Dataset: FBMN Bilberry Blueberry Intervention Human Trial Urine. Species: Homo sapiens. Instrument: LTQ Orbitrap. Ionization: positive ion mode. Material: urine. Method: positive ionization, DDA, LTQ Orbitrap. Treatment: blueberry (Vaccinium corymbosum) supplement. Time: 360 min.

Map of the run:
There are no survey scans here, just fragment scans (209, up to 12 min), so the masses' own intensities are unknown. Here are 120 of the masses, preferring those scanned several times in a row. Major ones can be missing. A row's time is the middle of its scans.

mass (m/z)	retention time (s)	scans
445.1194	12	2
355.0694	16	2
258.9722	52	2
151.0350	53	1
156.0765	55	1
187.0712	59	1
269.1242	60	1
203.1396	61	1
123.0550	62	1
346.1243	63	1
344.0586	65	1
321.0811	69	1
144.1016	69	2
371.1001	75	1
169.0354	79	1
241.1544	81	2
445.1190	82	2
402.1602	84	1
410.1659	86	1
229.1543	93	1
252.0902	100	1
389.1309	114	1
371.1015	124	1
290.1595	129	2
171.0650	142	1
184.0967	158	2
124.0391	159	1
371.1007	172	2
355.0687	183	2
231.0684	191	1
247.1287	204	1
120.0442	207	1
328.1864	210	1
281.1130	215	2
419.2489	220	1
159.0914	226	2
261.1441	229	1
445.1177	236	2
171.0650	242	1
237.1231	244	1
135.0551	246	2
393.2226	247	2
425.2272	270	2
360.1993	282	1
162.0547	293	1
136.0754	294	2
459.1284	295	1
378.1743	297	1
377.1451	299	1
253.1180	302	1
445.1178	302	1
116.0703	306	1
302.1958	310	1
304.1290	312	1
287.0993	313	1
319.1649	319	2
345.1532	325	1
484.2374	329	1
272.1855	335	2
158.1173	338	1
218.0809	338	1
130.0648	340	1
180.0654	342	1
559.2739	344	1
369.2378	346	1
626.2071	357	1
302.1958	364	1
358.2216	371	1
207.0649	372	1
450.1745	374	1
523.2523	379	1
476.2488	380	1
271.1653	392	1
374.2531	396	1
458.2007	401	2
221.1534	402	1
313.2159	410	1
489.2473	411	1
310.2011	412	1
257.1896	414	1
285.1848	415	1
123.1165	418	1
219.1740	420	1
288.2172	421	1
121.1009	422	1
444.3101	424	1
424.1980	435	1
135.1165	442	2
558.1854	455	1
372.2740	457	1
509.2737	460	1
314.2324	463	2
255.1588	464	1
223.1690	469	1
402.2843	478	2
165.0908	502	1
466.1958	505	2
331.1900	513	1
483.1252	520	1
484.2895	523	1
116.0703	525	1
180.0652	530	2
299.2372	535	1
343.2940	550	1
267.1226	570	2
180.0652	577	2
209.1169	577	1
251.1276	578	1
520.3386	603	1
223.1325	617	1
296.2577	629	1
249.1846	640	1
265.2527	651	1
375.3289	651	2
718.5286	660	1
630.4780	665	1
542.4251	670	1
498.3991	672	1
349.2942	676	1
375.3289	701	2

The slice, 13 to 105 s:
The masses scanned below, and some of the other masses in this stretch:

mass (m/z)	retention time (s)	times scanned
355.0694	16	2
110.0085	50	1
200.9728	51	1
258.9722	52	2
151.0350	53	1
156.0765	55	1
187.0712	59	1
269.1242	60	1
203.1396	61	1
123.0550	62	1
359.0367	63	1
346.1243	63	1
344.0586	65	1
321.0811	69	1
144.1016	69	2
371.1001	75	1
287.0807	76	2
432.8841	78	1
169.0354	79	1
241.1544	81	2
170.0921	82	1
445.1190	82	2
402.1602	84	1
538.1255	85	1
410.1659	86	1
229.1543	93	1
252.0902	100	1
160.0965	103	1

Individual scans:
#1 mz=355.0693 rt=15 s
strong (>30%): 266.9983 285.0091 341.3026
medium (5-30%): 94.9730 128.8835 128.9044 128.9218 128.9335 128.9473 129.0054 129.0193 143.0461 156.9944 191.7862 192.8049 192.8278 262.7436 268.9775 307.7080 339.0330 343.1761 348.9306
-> Reads as siloxane background ion. This scan alone may not settle the call.

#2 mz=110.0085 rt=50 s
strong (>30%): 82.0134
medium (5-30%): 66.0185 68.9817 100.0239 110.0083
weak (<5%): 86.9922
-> Probably not a sample metabolite as such: magnesium adduct ion, MgC3H4NO2+.

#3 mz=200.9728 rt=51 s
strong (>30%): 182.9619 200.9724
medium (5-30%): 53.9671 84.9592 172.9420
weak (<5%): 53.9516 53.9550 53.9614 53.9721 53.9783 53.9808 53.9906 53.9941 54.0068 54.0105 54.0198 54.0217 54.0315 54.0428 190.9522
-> Reads as inorganic or metal-containing ion.

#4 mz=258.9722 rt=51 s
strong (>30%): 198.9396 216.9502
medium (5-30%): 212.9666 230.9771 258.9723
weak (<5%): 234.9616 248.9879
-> Reads as inorganic or metal-containing ion.

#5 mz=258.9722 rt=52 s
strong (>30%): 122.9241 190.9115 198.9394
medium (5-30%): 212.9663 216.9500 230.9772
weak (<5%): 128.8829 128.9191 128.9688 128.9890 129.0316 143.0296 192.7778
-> Reads as inorganic or metal-containing ion.

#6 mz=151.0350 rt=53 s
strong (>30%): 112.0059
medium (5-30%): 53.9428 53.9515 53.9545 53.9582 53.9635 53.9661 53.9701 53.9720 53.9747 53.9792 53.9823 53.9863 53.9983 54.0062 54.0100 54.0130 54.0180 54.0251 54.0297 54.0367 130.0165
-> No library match. No confident formula.

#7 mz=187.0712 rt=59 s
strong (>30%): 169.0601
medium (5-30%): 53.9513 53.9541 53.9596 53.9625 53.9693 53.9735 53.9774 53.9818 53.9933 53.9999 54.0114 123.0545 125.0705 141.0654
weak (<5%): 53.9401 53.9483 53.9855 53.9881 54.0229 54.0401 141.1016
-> Ion C7H11N2O4+, likely [M+H]+ of C7H10N2O4; structure open.
Assigned peaks:
  m/z 169.0601 C7H9N2O3+
  m/z 141.0654 C6H9N2O2+
  m/z 125.0705 C6H9N2O+
  m/z 123.0545 C6H7N2O+

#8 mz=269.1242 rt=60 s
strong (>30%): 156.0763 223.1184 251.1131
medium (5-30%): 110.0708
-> C11H16N4O4, seen as [M+H]+. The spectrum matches N-Acetyl-L-carnosine, CC(=O)NCCC(=O)NC(Cc1cnc[nH]1)C(=O)O (MSI level 2).
Assigned peaks:
  m/z 251.1131 C11H15N4O3+
  m/z 223.1184 C10H15N4O2+
  m/z 156.0763 C6H10N3O2+
  m/z 110.0708 C5H8N3+ histidine immonium

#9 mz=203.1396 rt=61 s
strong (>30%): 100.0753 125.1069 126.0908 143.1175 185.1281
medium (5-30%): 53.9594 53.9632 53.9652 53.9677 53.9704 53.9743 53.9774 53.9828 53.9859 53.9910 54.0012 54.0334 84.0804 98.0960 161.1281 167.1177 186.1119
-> Ion C9H19N2O3+, likely [M+H]+ of C9H18N2O3; structure open.
Assigned peaks:
  m/z 186.1119 C9H16NO3+
  m/z 185.1281 C9H17N2O2+
  m/z 167.1177 C9H15N2O+
  m/z 161.1281 C7H17N2O2+
  m/z 143.1175 C7H15N2O+
  m/z 126.0908 C7H12NO+
  m/z 125.1069 C7H13N2+
  m/z 100.0753 C5H10NO+
  m/z 98.0960 C6H12N+
  m/z 84.0804 C5H10N+
  m/z 54.0334 C3H4N+

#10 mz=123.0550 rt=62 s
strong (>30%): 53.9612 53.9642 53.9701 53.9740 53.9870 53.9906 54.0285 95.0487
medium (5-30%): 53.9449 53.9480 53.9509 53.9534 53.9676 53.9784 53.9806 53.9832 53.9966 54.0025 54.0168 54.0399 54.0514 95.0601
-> Tentative composition C6H7N2O+. Some main peaks are unassigned, so the spectrum may be mixed.

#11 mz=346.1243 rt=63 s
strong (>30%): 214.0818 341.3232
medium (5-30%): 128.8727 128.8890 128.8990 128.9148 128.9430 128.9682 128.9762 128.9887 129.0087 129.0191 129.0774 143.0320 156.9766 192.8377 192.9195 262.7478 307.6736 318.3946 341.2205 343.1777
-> Tentative composition C13H20N3O8+. Some main peaks are unassigned, so the spectrum may be mixed.

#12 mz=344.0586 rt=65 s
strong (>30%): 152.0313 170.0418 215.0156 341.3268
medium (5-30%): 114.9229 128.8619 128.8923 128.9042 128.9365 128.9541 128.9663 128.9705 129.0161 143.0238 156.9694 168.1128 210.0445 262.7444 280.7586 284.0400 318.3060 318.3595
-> Tentative composition C11H15NNaO10+.
Assigned peaks:
  m/z 284.0400 C11H10NO8+
  m/z 215.0156 C6H8NaO7+
  m/z 170.0418 C5H9NNaO4+
  m/z 152.0313 C5H7NNaO3+
  m/z 129.0161 C3H6NaO4+

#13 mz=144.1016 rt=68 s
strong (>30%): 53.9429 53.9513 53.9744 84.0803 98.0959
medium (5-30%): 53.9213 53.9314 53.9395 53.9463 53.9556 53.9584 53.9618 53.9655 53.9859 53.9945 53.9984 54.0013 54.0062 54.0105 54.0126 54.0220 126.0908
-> Ion formula C7H14NO2+; adduct and structure open. Some main peaks are unassigned, so the spectrum may be mixed.

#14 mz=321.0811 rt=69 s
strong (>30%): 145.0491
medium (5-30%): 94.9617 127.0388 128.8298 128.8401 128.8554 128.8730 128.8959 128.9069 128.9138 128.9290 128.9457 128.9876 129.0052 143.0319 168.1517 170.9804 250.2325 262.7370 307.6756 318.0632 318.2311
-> Tentative composition C12H17O10+.
Assigned peaks:
  m/z 145.0491 C6H9O4+
  m/z 127.0388 C6H7O3+

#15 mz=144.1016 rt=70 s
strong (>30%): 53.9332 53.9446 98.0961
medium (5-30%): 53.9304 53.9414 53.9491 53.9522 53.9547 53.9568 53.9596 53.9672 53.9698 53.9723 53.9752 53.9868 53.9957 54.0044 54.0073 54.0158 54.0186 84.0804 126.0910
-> Ion formula C7H14NO2+; adduct and structure open. Some main peaks are unassigned, so the spectrum may be mixed.

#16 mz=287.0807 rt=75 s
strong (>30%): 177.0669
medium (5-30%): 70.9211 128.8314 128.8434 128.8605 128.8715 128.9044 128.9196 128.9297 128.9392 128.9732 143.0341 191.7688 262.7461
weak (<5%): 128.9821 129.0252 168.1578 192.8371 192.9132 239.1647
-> Tentative composition C9H21O6P2+. This scan alone may not settle the call.
Structure candidates for C9H20O6P2 [M+H]+, most likely first:
  0.29 CCC1(COP(C)(=O)OC)COP(C)(=O)OC1
  0.71 other
Assigned peaks:
  m/z 177.0669 C7H14O3P+
  m/z 128.9732 C4H2O3P+

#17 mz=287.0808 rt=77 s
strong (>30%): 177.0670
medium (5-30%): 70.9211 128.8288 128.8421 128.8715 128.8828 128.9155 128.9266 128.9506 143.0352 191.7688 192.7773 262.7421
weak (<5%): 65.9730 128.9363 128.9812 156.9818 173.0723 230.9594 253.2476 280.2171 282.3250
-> Tentative composition C9H21O6P2+. This scan alone may not settle the call.
Structure candidates for C9H20O6P2 [M+H]+, most likely first:
  0.29 CCC1(COP(C)(=O)OC)COP(C)(=O)OC1
  0.71 other
Assigned peaks:
  m/z 177.0670 C7H14O3P+
  m/z 156.9818 C2H7O4P2+

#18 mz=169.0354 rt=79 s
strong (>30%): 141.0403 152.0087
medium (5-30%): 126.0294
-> Likely Uric acid, O=c1[nH]c(=O)c2[nH]c(O)nc2[nH]1 (C5H4N4O3, [M+H]+).
Structure candidates for C5H4N4O3 [M+H]+, most likely first:
  0.86 Uric acid, O=c1[nH]c(=O)c2[nH]c(O)nc2[nH]1
  0.04 2,4-dihydro-1H-pyrazolo[4,3-d]pyrimidine-3,5,7-trione, O=c1[nH]c(=O)c2[nH][nH]c(=O)c2[nH]1
  0.10 other
Assigned peaks:
  m/z 141.0403 C4H5N4O2+
  m/z 126.0294 C4H4N3O2+

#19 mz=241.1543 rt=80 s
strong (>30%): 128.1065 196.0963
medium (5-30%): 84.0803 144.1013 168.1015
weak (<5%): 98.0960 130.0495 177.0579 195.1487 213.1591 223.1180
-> Ion formula C12H21N2O3+; adduct and structure open.
Assigned peaks:
  m/z 213.1591 C11H21N2O2+
  m/z 196.0963 C10H14NO3+
  m/z 195.1487 C11H19N2O+
  m/z 168.1015 C9H14NO2+
  m/z 144.1013 C7H14NO2+
  m/z 128.1065 C7H14NO+
  m/z 84.0803 C5H10N+

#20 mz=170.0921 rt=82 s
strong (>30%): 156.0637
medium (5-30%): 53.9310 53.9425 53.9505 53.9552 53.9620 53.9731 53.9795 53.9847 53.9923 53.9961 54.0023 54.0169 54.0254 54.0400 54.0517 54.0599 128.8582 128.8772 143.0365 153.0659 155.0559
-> Tentative composition C7H12N3O2+. Some main peaks are unassigned, so the spectrum may be mixed.

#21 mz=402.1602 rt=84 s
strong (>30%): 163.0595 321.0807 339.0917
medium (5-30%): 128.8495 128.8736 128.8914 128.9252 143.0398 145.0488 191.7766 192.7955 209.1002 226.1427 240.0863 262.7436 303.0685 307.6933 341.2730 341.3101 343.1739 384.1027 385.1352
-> Tentative composition C14H28NO12+.
Assigned peaks:
  m/z 339.0917 C12H19O11+
  m/z 321.0807 C12H17O10+
  m/z 240.0863 C11H14NO5+
  m/z 226.1427 C12H20NO3+
  m/z 163.0595 C6H11O5+
  m/z 145.0488 C6H9O4+

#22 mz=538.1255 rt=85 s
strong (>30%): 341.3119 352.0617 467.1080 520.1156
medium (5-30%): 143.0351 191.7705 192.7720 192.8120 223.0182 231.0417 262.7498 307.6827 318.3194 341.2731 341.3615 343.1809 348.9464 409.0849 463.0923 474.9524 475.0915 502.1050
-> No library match. No confident formula. Precursor loses H2O to 520.1156, 2 H2O to 502.1050.

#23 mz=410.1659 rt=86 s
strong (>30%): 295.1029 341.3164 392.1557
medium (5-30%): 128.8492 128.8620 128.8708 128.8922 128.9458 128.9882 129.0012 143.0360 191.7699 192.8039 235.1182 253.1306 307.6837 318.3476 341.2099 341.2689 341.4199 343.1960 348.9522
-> Tentative composition C17H24N5O7+.
Structure candidates for C17H23N5O7 [M+H]+, most likely first:
  0.38 Queuosine, N=c1nc(O)c2c(CNC3C=CC(O)C3O)cn(C3OC(CO)C(O)C3O)c2[nH]1
  0.04 NC1=NC(=O)C2C(CNC3C=CC(O)C3O)=CN(C3OC(CO)C(O)C3O)C2=N1
  0.58 other
Assigned peaks:
  m/z 392.1557 C17H22N5O6+
  m/z 295.1029 C12H15N4O5+
  m/z 253.1306 C13H19NO4+•
  m/z 235.1182 C11H15N4O2+

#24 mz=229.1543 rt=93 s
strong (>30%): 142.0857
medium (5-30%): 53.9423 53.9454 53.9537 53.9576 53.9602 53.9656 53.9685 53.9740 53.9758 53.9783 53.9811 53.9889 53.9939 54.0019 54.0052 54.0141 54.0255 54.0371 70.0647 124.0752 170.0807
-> Ion C11H21N2O3+, likely [M+H]+ of C11H20N2O3; structure open.
Assigned peaks:
  m/z 170.0807 C8H12NO3+
  m/z 142.0857 C7H12NO2+
  m/z 124.0752 C7H10NO+
  m/z 70.0647 C4H8N+

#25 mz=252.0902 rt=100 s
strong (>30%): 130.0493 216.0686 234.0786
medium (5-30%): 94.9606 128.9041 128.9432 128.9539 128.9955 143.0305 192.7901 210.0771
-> Ion C9H18NO5S+, likely [M+H]+ of C9H17NO5S; structure open. This scan alone may not settle the call.
Structure candidates for C9H17NO5S [M+H]+, most likely first:
  0.23 N-Acetyl-S- (3,4-dihydroxybutyl)-cysteine, CC(=O)NC(CSCCC(O)CO)C(=O)O
  0.04 CC(=O)NC(CS(=O)CCCCO)C(=O)O (in silico)
  0.73 other
Assigned peaks:
  m/z 234.0786 C9H16NO4S+
  m/z 216.0686 C9H14NO3S+
  m/z 130.0493 C5H8NO3+

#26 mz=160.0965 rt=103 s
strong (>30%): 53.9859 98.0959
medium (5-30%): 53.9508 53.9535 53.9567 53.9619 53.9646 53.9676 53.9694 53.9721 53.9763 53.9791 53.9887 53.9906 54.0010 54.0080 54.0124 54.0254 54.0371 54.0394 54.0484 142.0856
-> Ion formula C7H14NO3+; adduct and structure open. Some main peaks are unassigned, so the spectrum may be mixed.

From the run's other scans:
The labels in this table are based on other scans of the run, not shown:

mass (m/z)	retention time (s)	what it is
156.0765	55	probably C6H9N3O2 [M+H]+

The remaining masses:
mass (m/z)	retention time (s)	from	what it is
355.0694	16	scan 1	probably a siloxane background ion
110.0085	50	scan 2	probably a magnesium adduct ion
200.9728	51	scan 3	probably an inorganic or metal-containing ion
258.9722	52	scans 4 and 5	probably an inorganic or metal-containing ion
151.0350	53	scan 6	unknown
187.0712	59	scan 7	probably C7H10N2O4 [M+H]+
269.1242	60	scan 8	putatively N-Acetyl-L-carnosine, C11H16N4O4 [M+H]+
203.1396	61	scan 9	probably C9H18N2O3 [M+H]+
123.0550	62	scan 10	tentatively C6H7N2O+ (the spectrum may be mixed)
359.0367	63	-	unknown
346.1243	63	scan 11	tentatively C13H20N3O8+ (the spectrum may be mixed)
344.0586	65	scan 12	tentatively C11H15NNaO10+
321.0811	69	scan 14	tentatively C12H17O10+
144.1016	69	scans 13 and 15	probably C7H14NO2+ (the spectrum may be mixed)
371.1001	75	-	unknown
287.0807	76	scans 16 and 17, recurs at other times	tentatively C9H21O6P2+ (perhaps background, or a peak's tail)
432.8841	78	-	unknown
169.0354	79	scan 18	likely Uric acid, C5H4N4O3 [M+H]+
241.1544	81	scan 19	C12H21N2O3+
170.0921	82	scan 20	tentatively C7H12N3O2+ (the spectrum may be mixed)
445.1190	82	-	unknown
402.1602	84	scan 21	tentatively C14H28NO12+
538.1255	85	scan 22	unknown
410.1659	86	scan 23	tentatively C17H24N5O7+
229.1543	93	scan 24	probably C11H20N2O3 [M+H]+
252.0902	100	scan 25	probably C9H17NO5S [M+H]+
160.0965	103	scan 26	probably C7H14NO3+ (the spectrum may be mixed)